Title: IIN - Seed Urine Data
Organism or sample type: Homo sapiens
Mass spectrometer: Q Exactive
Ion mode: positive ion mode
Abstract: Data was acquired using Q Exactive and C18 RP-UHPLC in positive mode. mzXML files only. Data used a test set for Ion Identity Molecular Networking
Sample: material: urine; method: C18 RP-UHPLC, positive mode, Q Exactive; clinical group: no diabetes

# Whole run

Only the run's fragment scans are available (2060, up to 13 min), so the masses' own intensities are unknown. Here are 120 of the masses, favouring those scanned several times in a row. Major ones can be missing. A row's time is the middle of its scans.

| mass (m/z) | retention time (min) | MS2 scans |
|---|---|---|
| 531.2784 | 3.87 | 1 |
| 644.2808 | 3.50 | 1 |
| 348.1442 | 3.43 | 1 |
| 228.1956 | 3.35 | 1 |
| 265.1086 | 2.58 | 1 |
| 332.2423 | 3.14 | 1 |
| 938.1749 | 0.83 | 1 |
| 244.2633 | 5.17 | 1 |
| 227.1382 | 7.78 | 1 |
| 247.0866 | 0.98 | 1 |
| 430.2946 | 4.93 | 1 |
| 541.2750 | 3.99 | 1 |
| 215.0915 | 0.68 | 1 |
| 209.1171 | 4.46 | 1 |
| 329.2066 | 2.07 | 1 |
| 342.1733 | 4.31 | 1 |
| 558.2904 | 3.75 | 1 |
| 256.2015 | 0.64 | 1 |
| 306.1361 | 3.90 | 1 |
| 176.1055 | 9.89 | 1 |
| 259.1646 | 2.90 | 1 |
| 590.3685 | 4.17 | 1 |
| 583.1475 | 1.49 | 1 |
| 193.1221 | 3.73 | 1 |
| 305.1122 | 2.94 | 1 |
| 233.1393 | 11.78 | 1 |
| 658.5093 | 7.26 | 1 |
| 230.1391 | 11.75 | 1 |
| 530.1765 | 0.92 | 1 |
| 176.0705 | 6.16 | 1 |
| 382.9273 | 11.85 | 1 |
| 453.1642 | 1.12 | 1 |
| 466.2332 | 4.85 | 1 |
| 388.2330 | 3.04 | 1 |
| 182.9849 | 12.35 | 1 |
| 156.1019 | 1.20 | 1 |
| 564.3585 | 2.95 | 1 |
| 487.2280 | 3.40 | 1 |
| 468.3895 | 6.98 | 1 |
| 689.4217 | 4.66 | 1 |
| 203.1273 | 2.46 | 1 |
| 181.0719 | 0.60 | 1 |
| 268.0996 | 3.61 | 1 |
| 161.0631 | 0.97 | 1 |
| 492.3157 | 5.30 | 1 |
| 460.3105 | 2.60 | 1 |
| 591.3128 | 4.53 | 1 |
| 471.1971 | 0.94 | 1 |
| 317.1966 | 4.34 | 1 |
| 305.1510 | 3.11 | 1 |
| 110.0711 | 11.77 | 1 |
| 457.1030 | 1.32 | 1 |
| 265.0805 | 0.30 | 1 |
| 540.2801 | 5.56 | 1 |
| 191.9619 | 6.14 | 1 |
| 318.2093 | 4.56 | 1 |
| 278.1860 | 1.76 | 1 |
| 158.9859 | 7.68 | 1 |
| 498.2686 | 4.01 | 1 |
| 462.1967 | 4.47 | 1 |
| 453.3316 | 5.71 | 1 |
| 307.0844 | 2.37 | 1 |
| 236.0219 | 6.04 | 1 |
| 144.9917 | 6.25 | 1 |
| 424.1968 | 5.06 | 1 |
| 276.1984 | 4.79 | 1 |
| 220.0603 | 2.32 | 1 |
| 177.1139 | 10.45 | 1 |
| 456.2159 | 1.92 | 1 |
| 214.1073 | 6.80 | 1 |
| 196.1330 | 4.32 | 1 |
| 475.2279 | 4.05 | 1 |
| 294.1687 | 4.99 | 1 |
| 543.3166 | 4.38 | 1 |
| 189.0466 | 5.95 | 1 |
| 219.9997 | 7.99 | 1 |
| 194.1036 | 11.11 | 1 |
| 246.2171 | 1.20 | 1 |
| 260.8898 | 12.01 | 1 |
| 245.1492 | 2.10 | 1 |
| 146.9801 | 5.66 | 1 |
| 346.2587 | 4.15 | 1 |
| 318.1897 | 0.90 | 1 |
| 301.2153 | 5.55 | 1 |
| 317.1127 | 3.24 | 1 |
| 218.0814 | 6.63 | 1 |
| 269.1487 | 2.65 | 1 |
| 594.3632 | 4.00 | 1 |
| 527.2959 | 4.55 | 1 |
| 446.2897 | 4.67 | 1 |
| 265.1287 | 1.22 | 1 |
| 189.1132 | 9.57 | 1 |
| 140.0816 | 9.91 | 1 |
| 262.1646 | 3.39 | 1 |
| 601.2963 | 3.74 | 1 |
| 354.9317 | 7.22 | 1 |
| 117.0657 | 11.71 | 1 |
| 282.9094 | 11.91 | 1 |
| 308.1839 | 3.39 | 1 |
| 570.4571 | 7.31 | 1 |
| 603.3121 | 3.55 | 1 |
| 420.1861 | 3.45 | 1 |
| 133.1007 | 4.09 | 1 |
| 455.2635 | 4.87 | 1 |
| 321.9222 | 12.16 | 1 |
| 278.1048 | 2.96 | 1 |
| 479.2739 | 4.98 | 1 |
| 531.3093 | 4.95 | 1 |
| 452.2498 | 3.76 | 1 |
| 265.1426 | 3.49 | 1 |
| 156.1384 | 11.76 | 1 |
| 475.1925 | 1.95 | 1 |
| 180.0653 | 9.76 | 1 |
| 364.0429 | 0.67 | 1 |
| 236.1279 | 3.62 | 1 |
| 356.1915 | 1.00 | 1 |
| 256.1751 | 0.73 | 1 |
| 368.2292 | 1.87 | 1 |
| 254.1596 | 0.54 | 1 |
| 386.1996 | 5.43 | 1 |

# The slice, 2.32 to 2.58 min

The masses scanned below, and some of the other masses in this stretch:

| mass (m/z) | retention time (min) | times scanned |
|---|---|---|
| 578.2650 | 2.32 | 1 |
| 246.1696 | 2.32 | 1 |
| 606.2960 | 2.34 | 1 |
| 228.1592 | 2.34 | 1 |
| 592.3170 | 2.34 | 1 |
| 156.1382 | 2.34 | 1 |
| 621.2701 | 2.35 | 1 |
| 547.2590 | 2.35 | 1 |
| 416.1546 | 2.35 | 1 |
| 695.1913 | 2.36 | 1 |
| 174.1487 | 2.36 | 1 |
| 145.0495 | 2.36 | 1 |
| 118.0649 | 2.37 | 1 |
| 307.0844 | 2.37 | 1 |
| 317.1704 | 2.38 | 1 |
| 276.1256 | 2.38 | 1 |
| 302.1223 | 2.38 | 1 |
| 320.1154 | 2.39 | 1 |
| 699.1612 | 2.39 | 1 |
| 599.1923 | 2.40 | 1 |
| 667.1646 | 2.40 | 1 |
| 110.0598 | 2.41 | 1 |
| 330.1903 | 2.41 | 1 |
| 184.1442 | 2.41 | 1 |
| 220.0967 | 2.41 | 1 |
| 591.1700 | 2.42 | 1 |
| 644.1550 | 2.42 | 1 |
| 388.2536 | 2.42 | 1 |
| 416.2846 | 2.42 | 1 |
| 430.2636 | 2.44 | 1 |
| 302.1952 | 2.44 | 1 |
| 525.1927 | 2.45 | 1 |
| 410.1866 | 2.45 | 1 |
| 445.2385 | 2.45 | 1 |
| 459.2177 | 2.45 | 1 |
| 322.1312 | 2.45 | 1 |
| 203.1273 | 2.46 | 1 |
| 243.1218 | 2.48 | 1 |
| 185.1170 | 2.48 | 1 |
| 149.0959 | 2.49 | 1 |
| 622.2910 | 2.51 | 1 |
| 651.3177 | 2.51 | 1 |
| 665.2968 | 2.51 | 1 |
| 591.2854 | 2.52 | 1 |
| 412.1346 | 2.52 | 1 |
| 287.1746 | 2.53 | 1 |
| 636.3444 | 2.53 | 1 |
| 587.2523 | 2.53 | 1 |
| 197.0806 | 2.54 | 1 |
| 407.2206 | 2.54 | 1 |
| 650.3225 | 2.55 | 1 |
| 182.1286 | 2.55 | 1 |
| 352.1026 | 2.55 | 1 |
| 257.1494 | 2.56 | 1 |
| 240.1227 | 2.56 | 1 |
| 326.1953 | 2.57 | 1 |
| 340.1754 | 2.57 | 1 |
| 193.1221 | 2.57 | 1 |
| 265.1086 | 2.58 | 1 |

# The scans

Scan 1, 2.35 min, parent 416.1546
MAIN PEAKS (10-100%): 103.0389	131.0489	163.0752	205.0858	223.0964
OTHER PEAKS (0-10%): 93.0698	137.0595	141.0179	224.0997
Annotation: Likely formula C18H22O10 ([M+NH4]+, ion C18H26NO10+). Confidence 0.98. Class: Organooxygen compounds.
Ranked candidates for C18H22O10 [M+NH4]+: COc1cc(CC2CCC(=O)O2)ccc1OC1OC(C(=O)O)C(O)C(O)C1O: 0.25; COc1ccc(CC2CCC(=O)O2)cc1OC1OC(C(=O)O)C(O)C(O)C1O: 0.07; something else: 0.68
Peak assignments: m/z 223.0964 C12H15O4+ (loss of C6H11NO6); m/z 205.0858 C12H13O3+; m/z 163.0752 C10H11O2+; m/z 141.0179 C6H5O4+; m/z 137.0595 C8H9O2+; m/z 131.0489 C9H7O+; m/z 103.0389 C4H7O3+; m/z 93.0698 C7H9+

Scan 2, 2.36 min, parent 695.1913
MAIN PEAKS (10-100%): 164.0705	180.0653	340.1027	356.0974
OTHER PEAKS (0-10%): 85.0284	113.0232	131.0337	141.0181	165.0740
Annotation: Low-mass fragments fit 113.0232 C5H5O3+, 85.0284 C4H5O2+. Ranked ion formulas (unconfirmed): C30H35N2O17+ 0.24.

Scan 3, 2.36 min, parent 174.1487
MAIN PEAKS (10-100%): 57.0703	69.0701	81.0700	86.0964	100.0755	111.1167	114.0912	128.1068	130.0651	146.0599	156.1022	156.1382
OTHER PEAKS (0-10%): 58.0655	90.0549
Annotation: Likely formula C9H19NO2 ([M+H]+, ion C9H20NO2+). Confidence 0.81.
Peak assignments: m/z 156.1382 C9H18NO+ (loss of H2O); m/z 128.1068 C7H14NO+ (loss of C2H6O); m/z 114.0912 C6H12NO+ (loss of C3H8O); m/z 111.1167 C8H15+ (loss of CH5NO2); m/z 100.0755 C5H10NO+ (loss of C4H10O); m/z 90.0549 C3H8NO2+ (loss of C6H12); m/z 86.0964 C5H12N+ (loss of C4H8O2); m/z 81.0700 C6H9+; m/z 69.0701 C5H9+ (loss of C4H11NO2); m/z 58.0655 C3H8N+ (loss of C6H12O2); m/z 57.0703 C4H9+ (loss of C5H11NO2)

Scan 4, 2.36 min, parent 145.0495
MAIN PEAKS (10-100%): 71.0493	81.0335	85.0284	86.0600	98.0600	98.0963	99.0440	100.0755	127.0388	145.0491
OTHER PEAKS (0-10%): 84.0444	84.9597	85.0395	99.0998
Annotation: Ion formula C6H9O4+; adduct and structure open. Confidence 1.00.
Peak assignments: m/z 145.0491 C6H9O4+ (precursor); m/z 127.0388 C6H7O3+ (loss of H2O); m/z 99.0440 C5H7O2+ (loss of CH2O2); m/z 85.0284 C4H5O2+ (loss of C2H4O2); m/z 81.0335 C5H5O+ (loss of CH2O2 + H2O); m/z 71.0493 C4H7O+ (loss of C2H2O3)

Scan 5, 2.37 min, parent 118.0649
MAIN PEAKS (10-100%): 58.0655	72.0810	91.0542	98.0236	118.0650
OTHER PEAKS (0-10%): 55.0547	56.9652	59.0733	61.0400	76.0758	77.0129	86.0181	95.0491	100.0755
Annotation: Tentative composition C8H8N+.

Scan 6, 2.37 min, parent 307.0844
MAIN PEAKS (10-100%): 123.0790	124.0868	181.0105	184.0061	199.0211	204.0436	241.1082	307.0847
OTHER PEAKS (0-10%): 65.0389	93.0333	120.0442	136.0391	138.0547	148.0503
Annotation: Likely Cc1cc(C)nc(NS(=O)(=O)c2ccc(NC=O)cc2)n1 (C13H14N4O3S, [M+H]+). Confidence 0.70. Class: Benzene and substituted derivatives.
Ranked candidates for C13H14N4O3S [M+H]+: Cc1cc(C)nc(NS(=O)(=O)c2ccc(NC=O)cc2)n1: 0.70; something else: 0.30
Peak assignments: m/z 307.0847 C13H15N4O3S+ (precursor); m/z 241.1082 C13H13N4O+ (loss of H2O2S); m/z 204.0436 C6H10N3O3S+ (loss of C7H5N); m/z 184.0061 C7H6NO3S+ (piece *S(=O)(=O)c1ccc(NC=O)cc1); m/z 148.0503 C7H6N3O+ (loss of C6H9NO2S); m/z 138.0547 C7H8NO2+ (loss of C6H7N3OS); m/z 136.0391 C7H6NO2+ (loss of C6H9N3OS); m/z 124.0868 C6H10N3+ (piece *Nc1nc(C)cc(C)n1); m/z 123.0790 C6H9N3+•; m/z 120.0442 C7H6NO+ (piece *c1ccc(NC=O)cc1); m/z 93.0333 C6H5O+; m/z 65.0389 C5H5+

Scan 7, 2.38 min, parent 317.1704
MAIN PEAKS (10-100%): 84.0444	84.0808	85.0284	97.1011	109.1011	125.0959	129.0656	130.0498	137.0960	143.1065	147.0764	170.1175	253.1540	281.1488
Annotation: Likely formula C14H24N2O6 ([M+H]+, ion C14H25N2O6+). Confidence 0.99.
Peak assignments: m/z 281.1488 C14H21N2O4+ (loss of 2 H2O); m/z 253.1540 C13H21N2O3+ (loss of CH2O2 + H2O); m/z 170.1175 C9H16NO2+ (loss of C5H9NO4); m/z 147.0764 C5H11N2O3+ (loss of C9H14O3); m/z 143.1065 C8H15O2+ (loss of C6H10N2O4); m/z 137.0960 C9H13O+ (loss of C5H12N2O5); m/z 130.0498 C5H8NO3+ (loss of C9H17NO3); m/z 129.0656 C5H9N2O2+ (loss of C9H16O4); m/z 125.0959 C8H13O+ (loss of C6H12N2O5); m/z 109.1011 C8H13+; m/z 97.1011 C7H13+; m/z 85.0284 C4H5O2+; m/z 84.0808 C5H10N+; m/z 84.0444 C4H6NO+

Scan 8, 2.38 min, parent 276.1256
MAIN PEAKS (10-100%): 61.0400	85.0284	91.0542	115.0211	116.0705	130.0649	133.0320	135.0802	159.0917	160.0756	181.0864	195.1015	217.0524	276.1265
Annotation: Tentative composition C12H22NO4S+. This scan alone may not settle the call. Confidence 0.86.
Peak assignments: m/z 276.1265 C12H22NO4S+ (precursor); m/z 217.0524 C9H13O4S+ (loss of C3H9N); m/z 195.1015 C11H15O3+; m/z 181.0864 C10H13O3+; m/z 160.0756 C10H10NO+; m/z 135.0802 C9H11O+; m/z 133.0320 C5H9O2S+ (loss of C7H13NO2); m/z 115.0211 C5H7OS+ (loss of C7H15NO3); m/z 91.0542 C7H7+; m/z 85.0284 C4H5O2+ (loss of C8H17NO2S)

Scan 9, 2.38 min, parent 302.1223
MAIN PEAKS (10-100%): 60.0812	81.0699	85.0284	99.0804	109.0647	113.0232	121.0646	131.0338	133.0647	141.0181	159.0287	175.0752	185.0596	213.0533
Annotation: Ion formula C13H20NO7+; adduct and structure open. Confidence 1.00.
Peak assignments: m/z 185.0596 C12H9O2+; m/z 175.0752 C11H11O2+; m/z 159.0287 C6H7O5+ (loss of C7H13NO2); m/z 141.0181 C6H5O4+ (loss of C7H15NO3); m/z 133.0647 C9H9O+ (loss of C4H11NO6); m/z 131.0338 C5H7O4+ (loss of C8H13NO3); m/z 121.0646 C8H9O+ (loss of C5H11NO6); m/z 113.0232 C5H5O3+ (loss of C8H15NO4); m/z 109.0647 C7H9O+ (loss of C6H11NO6); m/z 99.0804 C6H11O+; m/z 85.0284 C4H5O2+; m/z 81.0699 C6H9+

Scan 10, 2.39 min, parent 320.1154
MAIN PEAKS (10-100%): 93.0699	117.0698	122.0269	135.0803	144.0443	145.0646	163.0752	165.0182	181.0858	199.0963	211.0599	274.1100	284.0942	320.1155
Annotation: Likely formula C13H21NO6S ([M+H]+, ion C13H22NO6S+). Confidence 0.93.
Peak assignments: m/z 320.1155 C13H22NO6S+ (precursor); m/z 284.0942 C13H18NO4S+ (loss of 2 H2O); m/z 274.1100 C12H20NO4S+ (loss of CH2O2); m/z 211.0599 C10H11O5+; m/z 199.0963 C10H15O4+ (loss of C3H7NO2S); m/z 181.0858 C10H13O3+ (loss of C3H9NO3S); m/z 165.0182 C8H5O4+; m/z 163.0752 C10H11O2+; m/z 145.0646 C10H9O+; m/z 144.0443 C9H6NO+; m/z 135.0803 C9H11O+ (loss of C4H11NO5S); m/z 122.0269 C3H8NO2S+ (loss of C10H14O4); m/z 117.0698 C9H9+; m/z 93.0699 C7H9+

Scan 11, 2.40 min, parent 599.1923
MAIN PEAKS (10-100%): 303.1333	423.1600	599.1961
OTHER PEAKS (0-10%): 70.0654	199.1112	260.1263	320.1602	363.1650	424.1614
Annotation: Tentative composition C22H40KO16+. This ion alone may not settle the call.

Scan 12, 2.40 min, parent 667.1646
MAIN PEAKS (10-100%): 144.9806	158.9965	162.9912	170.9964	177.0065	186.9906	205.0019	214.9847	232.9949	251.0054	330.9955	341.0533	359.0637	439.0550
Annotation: No annotation.

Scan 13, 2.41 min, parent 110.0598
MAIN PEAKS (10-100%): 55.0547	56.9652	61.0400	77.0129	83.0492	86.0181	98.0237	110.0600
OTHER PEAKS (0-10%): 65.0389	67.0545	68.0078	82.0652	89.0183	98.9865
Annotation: Tentative composition C6H8NO+. Some main peaks are unassigned, so the spectrum may be mixed.

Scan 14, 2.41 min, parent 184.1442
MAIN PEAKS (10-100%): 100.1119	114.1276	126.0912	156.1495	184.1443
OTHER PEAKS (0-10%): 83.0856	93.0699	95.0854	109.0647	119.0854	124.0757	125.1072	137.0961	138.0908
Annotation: Likely formula C9H17N3O ([M+H]+, ion C9H18N3O+). Confidence 0.89.
Ranked candidates for C9H17N3O [M+H]+: CCCCCC1C(=O)N=C(N)N1C (in silico): 0.10; 2-methylimino-5-pentylimidazolidin-4-one, CCCCCC1NC(=NC)NC1=O: 0.04; 2-amino-4-hexyl-1,4-dihydroimidazol-5-one, CCCCCCC1N=C(N)NC1=O: 0.04; something else: 0.82
Peak assignments: m/z 184.1443 C9H18N3O+ (precursor); m/z 156.1495 C8H18N3+ (loss of CO); m/z 138.0908 C8H12NO+ (loss of CH6N2); m/z 126.0912 C7H12NO+ (loss of C2H6N2); m/z 125.1072 C7H13N2+ (loss of C2H5NO); m/z 124.0757 C7H10NO+ (loss of C2H8N2); m/z 114.1276 C7H16N+ (loss of C2H2N2O); m/z 109.0647 C7H9O+ (loss of C2H9N3); m/z 100.1119 C6H14N+ (loss of C3H4N2O); m/z 95.0854 C7H11+ (loss of C2H7N3O); m/z 93.0699 C7H9+ (loss of C2H9N3O); m/z 83.0856 C6H11+ (loss of C3H7N3O)

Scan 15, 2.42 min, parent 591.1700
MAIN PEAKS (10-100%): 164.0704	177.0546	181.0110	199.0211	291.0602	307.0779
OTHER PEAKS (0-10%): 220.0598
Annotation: Tentative composition C26H32NaO14+. Confidence 0.90.
Peak assignments: m/z 307.0779 C13H16NaO7+; m/z 199.0211 C6H8NaO6+; m/z 181.0110 C6H6NaO5+; m/z 177.0546 C10H9O3+

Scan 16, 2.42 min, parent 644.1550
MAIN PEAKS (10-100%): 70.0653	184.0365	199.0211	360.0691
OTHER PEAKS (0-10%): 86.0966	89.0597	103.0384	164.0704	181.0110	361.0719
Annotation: Low-mass fragments fit 86.0966 C5H12N+, 70.0653 C4H8N+.

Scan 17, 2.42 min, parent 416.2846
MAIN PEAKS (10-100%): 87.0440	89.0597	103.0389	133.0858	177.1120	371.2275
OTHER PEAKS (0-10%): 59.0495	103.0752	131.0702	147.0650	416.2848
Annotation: Likely formula C18H38O9 ([M+NH4]+, ion C18H42NO9+). Confidence 0.76. Class: Organooxygen compounds.
Peak assignments: m/z 416.2848 C18H42NO9+ (precursor); m/z 371.2275 C16H35O9+ (loss of C2H7N); m/z 177.1120 C8H17O4+; m/z 147.0650 C6H11O4+; m/z 133.0858 C6H13O3+; m/z 131.0702 C6H11O3+; m/z 103.0752 C5H11O2+; m/z 103.0389 C4H7O3+; m/z 89.0597 C4H9O2+; m/z 87.0440 C4H7O2+; m/z 59.0495 C3H7O+

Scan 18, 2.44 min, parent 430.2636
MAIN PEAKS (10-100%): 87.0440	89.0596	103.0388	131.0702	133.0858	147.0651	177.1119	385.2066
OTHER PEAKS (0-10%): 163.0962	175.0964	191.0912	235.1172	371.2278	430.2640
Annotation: Tentatively CCOC(=O)COCCOCCOCCOCCOCCOCCOCCO (C18H36O10, [M+NH4]+). Confidence 0.68. Class: Carboxylic acids and derivatives.
Ranked candidates for C18H36O10 [M+NH4]+: CCOC(=O)COCCOCCOCCOCCOCCOCCOCCO: 0.68; COC(=O)CCOCCOCCOCCOCCOCCOCCOCCO: 0.05; something else: 0.27
Peak assignments: m/z 430.2640 C18H40NO10+ (precursor); m/z 385.2066 C16H33O10+ (loss of C2H7N); m/z 371.2278 C16H35O9+ (loss of C2H5NO); m/z 235.1172 C10H19O6+; m/z 191.0912 C8H15O5+; m/z 177.1119 C8H17O4+; m/z 175.0964 C8H15O4+; m/z 163.0962 C7H15O4+; m/z 147.0651 C6H11O4+; m/z 133.0858 C6H13O3+; m/z 131.0702 C6H11O3+; m/z 103.0388 C4H7O3+; m/z 89.0596 C4H9O2+; m/z 87.0440 C4H7O2+

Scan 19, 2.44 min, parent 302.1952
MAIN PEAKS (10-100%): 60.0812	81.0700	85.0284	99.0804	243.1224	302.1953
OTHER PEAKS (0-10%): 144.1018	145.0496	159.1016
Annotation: Level 3: CAR 8:1;O | C15H27NO5 | [M+H]+.
Peak assignments: m/z 302.1953 C15H28NO5+ (precursor); m/z 243.1224 C12H19O5+ (loss of C3H9N); m/z 159.1016 C8H15O3+ (loss of C7H13NO2); m/z 145.0496 C6H9O4+ (loss of C9H19NO); m/z 144.1018 C7H14NO2+ (loss of C8H14O3); m/z 99.0804 C6H11O+; m/z 85.0284 C4H5O2+; m/z 81.0700 C6H9+; m/z 60.0812 C3H10N+

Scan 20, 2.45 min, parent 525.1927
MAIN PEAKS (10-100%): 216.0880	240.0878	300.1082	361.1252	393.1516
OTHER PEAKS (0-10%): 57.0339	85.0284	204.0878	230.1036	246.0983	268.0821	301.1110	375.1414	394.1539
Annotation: Tentatively COC(=O)NC(C(=O)OC)C(O)Cc1c(C)nc2n(C)c3c(ncn3C3OC(CO)C(O)C3O)c(=O)n12 (C21H28N6O10, [M+H]+). Confidence 0.59. Class: Purine nucleosides.
Ranked candidates for C21H28N6O10 [M+H]+: COC(=O)NC(C(=O)OC)C(O)Cc1c(C)nc2n(C)c3c(ncn3C3OC(CO)C(O)C3O)c(=O)n12: 0.59; something else: 0.41
Peak assignments: m/z 393.1516 C16H21N6O6+ (loss of C5H8O4); m/z 375.1414 C16H19N6O5+ (loss of C5H10O5); m/z 246.0983 C11H12N5O2+; m/z 240.0878 C12H10N5O+; m/z 230.1036 C11H12N5O+; m/z 216.0880 C10H10N5O+; m/z 204.0878 C9H10N5O+; m/z 85.0284 C4H5O2+; m/z 57.0339 C3H5O+

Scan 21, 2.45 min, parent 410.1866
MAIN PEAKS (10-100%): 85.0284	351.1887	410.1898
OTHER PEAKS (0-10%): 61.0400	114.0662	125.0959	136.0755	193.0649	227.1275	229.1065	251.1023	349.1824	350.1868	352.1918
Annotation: Low-mass fragments fit 136.0755 C8H10NO+, 125.0959 C8H13O+, 114.0662 C4H8N3O+, 85.0284 C4H5O2+. Often a marker: 136.0755 (tyrosine immonium); isomers are possible.

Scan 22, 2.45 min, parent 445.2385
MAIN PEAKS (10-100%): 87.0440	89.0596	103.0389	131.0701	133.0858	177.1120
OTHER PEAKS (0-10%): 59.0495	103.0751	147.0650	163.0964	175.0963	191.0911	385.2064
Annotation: Low-mass fragments fit 133.0858 C6H13O3+, 131.0701 C6H11O3+, 103.0389 C4H7O3+, 89.0596 C4H9O2+, 87.0440 C4H7O2+. Often a marker: 133.0858 (polyethylene glycol unit), 89.0596 (polyethylene glycol unit); isomers are possible.

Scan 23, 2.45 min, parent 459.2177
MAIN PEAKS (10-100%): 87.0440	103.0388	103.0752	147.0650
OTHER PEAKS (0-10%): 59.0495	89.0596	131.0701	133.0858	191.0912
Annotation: Low-mass fragments fit 133.0858 C6H13O3+, 103.0752 C5H11O2+, 103.0388 C4H7O3+, 89.0596 C4H9O2+, 87.0440 C4H7O2+, 59.0495 C3H7O+.

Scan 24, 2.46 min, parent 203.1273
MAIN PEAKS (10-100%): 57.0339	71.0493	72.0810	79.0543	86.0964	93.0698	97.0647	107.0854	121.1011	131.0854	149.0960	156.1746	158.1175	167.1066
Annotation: Neutral losses: 2 H2O to 167.1066, 3 H2O to 149.0960. Low-mass fragments fit 158.1175 C8H16NO2+, 97.0647 C6H9O+, 86.0964 C5H12N+, 72.0810 C4H10N+, 71.0493 C4H7O+, 57.0339 C3H5O+. Often a marker: 86.0964 (leucine or isoleucine immonium); isomers are possible.

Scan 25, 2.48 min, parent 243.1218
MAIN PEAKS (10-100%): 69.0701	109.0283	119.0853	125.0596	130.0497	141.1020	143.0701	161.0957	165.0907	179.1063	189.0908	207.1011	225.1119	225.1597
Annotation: Neutral losses: H2O to 225.1119, 2 H2O to 207.1011, 3 H2O to 189.0908, CH2O2 + H2O to 179.1063. Low-mass fragments fit 143.0701 C7H11O3+, 141.1020 C7H13N2O+, 125.0596 C7H9O2+, 119.0853 C9H11+, 109.0283 C6H5O2+, 69.0701 C5H9+.

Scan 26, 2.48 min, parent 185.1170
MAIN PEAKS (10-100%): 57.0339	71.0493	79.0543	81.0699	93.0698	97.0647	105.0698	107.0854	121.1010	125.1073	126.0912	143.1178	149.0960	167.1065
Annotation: Likely formula C10H16O3 ([M+H]+, ion C10H17O3+). Confidence 0.78.
Peak assignments: m/z 167.1065 C10H15O2+ (loss of H2O); m/z 149.0960 C10H13O+ (loss of 2 H2O); m/z 121.1010 C9H13+ (loss of CH2O2 + H2O); m/z 107.0854 C8H11+ (loss of C2H6O3); m/z 105.0698 C8H9+; m/z 97.0647 C6H9O+ (loss of C4H8O2); m/z 93.0698 C7H9+ (loss of C3H8O3); m/z 81.0699 C6H9+ (loss of C4H8O3); m/z 79.0543 C6H7+ (loss of C4H10O3); m/z 71.0493 C4H7O+ (loss of C6H10O2); m/z 57.0339 C3H5O+ (loss of C7H12O2)

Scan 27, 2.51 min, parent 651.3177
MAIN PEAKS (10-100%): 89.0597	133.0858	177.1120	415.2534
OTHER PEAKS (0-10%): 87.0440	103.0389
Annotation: Low-mass fragments fit 133.0858 C6H13O3+, 103.0389 C4H7O3+, 89.0597 C4H9O2+, 87.0440 C4H7O2+. Often a marker: 133.0858 (polyethylene glycol unit), 89.0597 (polyethylene glycol unit); isomers are possible. Ranked ion formulas (unconfirmed): C25H51N2O17+ 0.23; C37H47O10+ 0.10.

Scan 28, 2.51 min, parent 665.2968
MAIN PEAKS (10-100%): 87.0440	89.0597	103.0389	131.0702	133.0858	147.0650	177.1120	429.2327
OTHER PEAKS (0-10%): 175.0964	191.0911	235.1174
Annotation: Low-mass fragments fit 133.0858 C6H13O3+, 131.0702 C6H11O3+, 103.0389 C4H7O3+, 89.0597 C4H9O2+, 87.0440 C4H7O2+. Often a marker: 133.0858 (polyethylene glycol unit), 89.0597 (polyethylene glycol unit); isomers are possible. Ranked ion formulas (unconfirmed): C37H45O11+ 0.09.

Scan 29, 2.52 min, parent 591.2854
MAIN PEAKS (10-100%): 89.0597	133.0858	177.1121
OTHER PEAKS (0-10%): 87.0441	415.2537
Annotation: Tentative composition C24H47O16+. This ion alone may not settle the call. Confidence 0.84.
Peak assignments: m/z 415.2537 C18H39O10+ (loss of C6H8O6); m/z 177.1121 C8H17O4+; m/z 133.0858 C6H13O3+; m/z 89.0597 C4H9O2+; m/z 87.0441 C4H7O2+

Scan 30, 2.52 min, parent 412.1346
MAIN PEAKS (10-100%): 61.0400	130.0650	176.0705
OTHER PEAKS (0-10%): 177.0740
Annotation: Ranked ion formulas (unconfirmed): C17H22N3O9+ 0.86. Top candidate: [M+H]+ of C17H21N3O9. Under C17H22N3O9+: fragments: 176.0705 C10H10NO2+, 130.0650 C9H8N+.

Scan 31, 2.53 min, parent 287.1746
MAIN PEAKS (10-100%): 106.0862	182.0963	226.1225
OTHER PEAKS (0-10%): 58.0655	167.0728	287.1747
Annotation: Likely formula C17H22N2O2 ([M+H]+, ion C17H23N2O2+). Confidence 0.73.
Ranked candidates for C17H22N2O2 [M+H]+: CC(OCC[N+](C)(C)[O-])(c1ccccc1)c1ccccn1: 0.48; something else: 0.52
Peak assignments: m/z 287.1747 C17H23N2O2+ (precursor); m/z 226.1225 C15H16NO+ (loss of C2H7NO); m/z 182.0963 C13H12N+ (loss of C4H11NO2); m/z 106.0862 C4H12NO2+ (loss of C13H11N); m/z 58.0655 C3H8N+

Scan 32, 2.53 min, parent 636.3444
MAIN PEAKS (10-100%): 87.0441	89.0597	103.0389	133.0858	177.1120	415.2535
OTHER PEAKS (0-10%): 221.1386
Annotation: Low-mass fragments fit 133.0858 C6H13O3+, 103.0389 C4H7O3+, 89.0597 C4H9O2+, 87.0441 C4H7O2+. Often a marker: 133.0858 (polyethylene glycol unit), 89.0597 (polyethylene glycol unit); isomers are possible.

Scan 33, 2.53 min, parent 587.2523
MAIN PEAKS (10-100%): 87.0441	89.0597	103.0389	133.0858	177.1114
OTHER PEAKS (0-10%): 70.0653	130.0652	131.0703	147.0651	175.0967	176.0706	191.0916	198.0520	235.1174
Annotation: Low-mass fragments fit 133.0858 C6H13O3+, 131.0703 C6H11O3+, 103.0389 C4H7O3+, 89.0597 C4H9O2+, 87.0441 C4H7O2+. Often a marker: 133.0858 (polyethylene glycol unit), 89.0597 (polyethylene glycol unit); isomers are possible.

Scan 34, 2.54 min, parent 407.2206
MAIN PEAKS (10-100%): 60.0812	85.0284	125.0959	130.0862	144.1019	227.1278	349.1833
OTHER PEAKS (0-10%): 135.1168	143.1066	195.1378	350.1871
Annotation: Likely formula C18H34N2O6S ([M+H]+, ion C18H35N2O6S+). Confidence 0.88.
Ranked candidates for C18H34N2O6S [M+H]+: CCCCCC(CC(=O)OC(CC(=O)[O-])C[N+](C)(C)C)SCC(N)C(=O)O (in silico): 0.19; something else: 0.81
Peak assignments: m/z 227.1278 C12H19O4+ (loss of C6H16N2O2S); m/z 195.1378 C12H19O2+; m/z 144.1019 C7H14NO2+; m/z 143.1066 C8H15O2+; m/z 135.1168 C10H15+; m/z 130.0862 C6H12NO2+; m/z 125.0959 C8H13O+; m/z 85.0284 C4H5O2+; m/z 60.0812 C3H10N+

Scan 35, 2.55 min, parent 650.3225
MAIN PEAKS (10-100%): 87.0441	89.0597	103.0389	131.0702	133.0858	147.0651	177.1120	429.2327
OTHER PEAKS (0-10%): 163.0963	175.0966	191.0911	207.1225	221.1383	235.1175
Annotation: Tentative composition C26H52NO17+. Confidence 0.51.
Peak assignments: m/z 429.2327 C18H37O11+; m/z 235.1175 C10H19O6+; m/z 221.1383 C10H21O5+; m/z 207.1225 C9H19O5+; m/z 191.0911 C8H15O5+; m/z 177.1120 C8H17O4+; m/z 175.0966 C8H15O4+; m/z 163.0963 C7H15O4+; m/z 147.0651 C6H11O4+; m/z 133.0858 C6H13O3+; m/z 131.0702 C6H11O3+; m/z 103.0389 C4H7O3+; m/z 89.0597 C4H9O2+; m/z 87.0441 C4H7O2+

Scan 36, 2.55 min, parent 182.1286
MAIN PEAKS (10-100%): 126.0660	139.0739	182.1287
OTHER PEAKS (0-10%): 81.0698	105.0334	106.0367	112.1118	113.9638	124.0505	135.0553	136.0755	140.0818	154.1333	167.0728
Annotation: Likely formula C9H15N3O ([M+H]+, ion C9H16N3O+). Confidence 0.85.
Peak assignments: m/z 182.1287 C9H16N3O+ (precursor); m/z 154.1333 C8H16N3+ (loss of CO); m/z 140.0818 C6H10N3O+ (loss of C3H6); m/z 139.0739 C6H9N3O+•; m/z 136.0755 C8H10NO+ (loss of CH6N2); m/z 126.0660 C5H8N3O+ (loss of C4H8); m/z 124.0505 C5H6N3O+ (loss of C4H10); m/z 112.1118 C7H14N+ (loss of C2H2N2O); m/z 81.0698 C6H9+ (loss of C3H7N3O)

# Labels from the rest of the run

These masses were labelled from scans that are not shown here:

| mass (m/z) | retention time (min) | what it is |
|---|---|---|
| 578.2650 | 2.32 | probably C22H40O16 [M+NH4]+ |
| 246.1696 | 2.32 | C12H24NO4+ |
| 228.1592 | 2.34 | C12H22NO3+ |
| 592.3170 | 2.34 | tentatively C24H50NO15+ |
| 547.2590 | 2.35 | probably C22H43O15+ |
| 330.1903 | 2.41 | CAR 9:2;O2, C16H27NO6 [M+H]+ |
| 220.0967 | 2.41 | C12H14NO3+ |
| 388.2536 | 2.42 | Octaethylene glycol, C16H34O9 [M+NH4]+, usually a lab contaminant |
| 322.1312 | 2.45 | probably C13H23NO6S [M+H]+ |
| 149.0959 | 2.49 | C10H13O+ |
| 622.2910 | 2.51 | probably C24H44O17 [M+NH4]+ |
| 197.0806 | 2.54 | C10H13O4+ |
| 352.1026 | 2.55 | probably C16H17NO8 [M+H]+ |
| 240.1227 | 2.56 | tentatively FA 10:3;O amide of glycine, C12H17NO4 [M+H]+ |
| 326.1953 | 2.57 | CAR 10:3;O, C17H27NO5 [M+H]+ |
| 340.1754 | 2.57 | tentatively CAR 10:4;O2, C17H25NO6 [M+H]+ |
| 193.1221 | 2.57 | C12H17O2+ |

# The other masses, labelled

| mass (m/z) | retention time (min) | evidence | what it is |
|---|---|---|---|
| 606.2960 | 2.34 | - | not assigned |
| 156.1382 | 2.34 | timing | probably [M+H-H2O]+ of the molecule that gives 174.1487 (C9H19NO2) |
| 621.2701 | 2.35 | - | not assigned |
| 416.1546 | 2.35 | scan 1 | probably C18H22O10 [M+NH4]+ |
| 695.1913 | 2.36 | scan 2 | not assigned |
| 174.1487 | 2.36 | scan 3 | probably C9H19NO2 [M+H]+ |
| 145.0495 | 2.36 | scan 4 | C6H9O4+ |
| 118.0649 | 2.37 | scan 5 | tentatively C8H8N+ |
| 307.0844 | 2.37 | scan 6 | likely Cc1cc(C)nc(NS(=O)(=O)c2ccc(NC=O)cc2)n1, C13H14N4O3S [M+H]+ |
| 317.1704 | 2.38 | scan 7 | probably C14H24N2O6 [M+H]+ |
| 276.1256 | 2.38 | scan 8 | tentatively C12H22NO4S+ |
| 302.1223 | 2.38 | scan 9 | C13H20NO7+ |
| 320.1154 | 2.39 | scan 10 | probably C13H21NO6S [M+H]+ |
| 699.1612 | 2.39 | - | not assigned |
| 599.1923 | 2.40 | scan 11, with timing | probably [M+K]+ of the molecule that gives 578.2650 (C22H40O16) |
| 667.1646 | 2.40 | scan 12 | not assigned |
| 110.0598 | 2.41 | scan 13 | tentatively C6H8NO+ (the spectrum may be mixed) |
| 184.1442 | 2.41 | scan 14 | probably C9H17N3O [M+H]+ |
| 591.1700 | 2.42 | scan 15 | tentatively C26H32NaO14+ |
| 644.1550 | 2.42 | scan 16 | not assigned |
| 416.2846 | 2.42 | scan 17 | probably C18H38O9 [M+NH4]+, in a PEG-type series, so probably a contaminant |
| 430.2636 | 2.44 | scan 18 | tentatively CCOC(=O)COCCOCCOCCOCCOCCOCCOCCO, C18H36O10 [M+NH4]+, usually a lab contaminant |
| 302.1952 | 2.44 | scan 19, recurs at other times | CAR 8:1;O, C15H27NO5 [M+H]+ (perhaps background, or a peak's tail) |
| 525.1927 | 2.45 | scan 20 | tentatively COC(=O)NC(C(=O)OC)C(O)Cc1c(C)nc2n(C)c3c(ncn3C3OC(CO)C(O)C3O)c(=O)n12, C21H28N6O10 [M+H]+ |
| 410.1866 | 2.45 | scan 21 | not assigned |
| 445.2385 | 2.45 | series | probably a PEG-type polymer or detergent, in a series 44.026 Da apart in neutral mass |
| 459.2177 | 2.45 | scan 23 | not assigned |
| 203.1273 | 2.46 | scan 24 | not assigned |
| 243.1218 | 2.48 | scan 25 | not assigned |
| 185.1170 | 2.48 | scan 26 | probably C10H16O3 [M+H]+ |
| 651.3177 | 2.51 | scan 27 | not assigned |
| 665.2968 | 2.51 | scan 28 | not assigned |
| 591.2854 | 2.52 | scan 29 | tentatively C24H47O16+ |
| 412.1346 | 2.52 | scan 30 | not assigned |
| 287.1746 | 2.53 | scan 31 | probably C17H22N2O2 [M+H]+ |
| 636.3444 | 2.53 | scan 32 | not assigned |
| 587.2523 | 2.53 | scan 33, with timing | probably [M+H-H2O]+ of the molecule that gives 622.2910 (C24H44O17) |
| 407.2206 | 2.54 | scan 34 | probably C18H34N2O6S [M+H]+ |
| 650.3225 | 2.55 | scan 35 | tentatively C26H52NO17+ |
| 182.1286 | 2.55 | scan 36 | probably C9H15N3O [M+H]+ |
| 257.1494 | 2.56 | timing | probably [M+NH4]+ of the molecule that gives 240.1227 (tentatively FA 10:3;O amide of glycine) |
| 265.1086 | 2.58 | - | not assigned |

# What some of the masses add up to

- At 2.32 min, 2 masses probably come from one molecule, C22H40O16: 578.2650 [M+NH4]+ and 599.1923 [M+K]+.
- At 2.36 min, 2 masses probably come from one molecule, C9H19NO2: 174.1487 [M+H]+ and 156.1382 [M+H-H2O]+.
- At 2.51 min, 2 masses probably come from one molecule, C24H44O17: 622.2910 [M+NH4]+ and 587.2523 [M+H-H2O]+.
- At 2.56 min, 2 masses probably come from one molecule, tentatively FA 10:3;O amide of glycine (C12H17NO4): 240.1227 [M+H]+ and 257.1494 [M+NH4]+.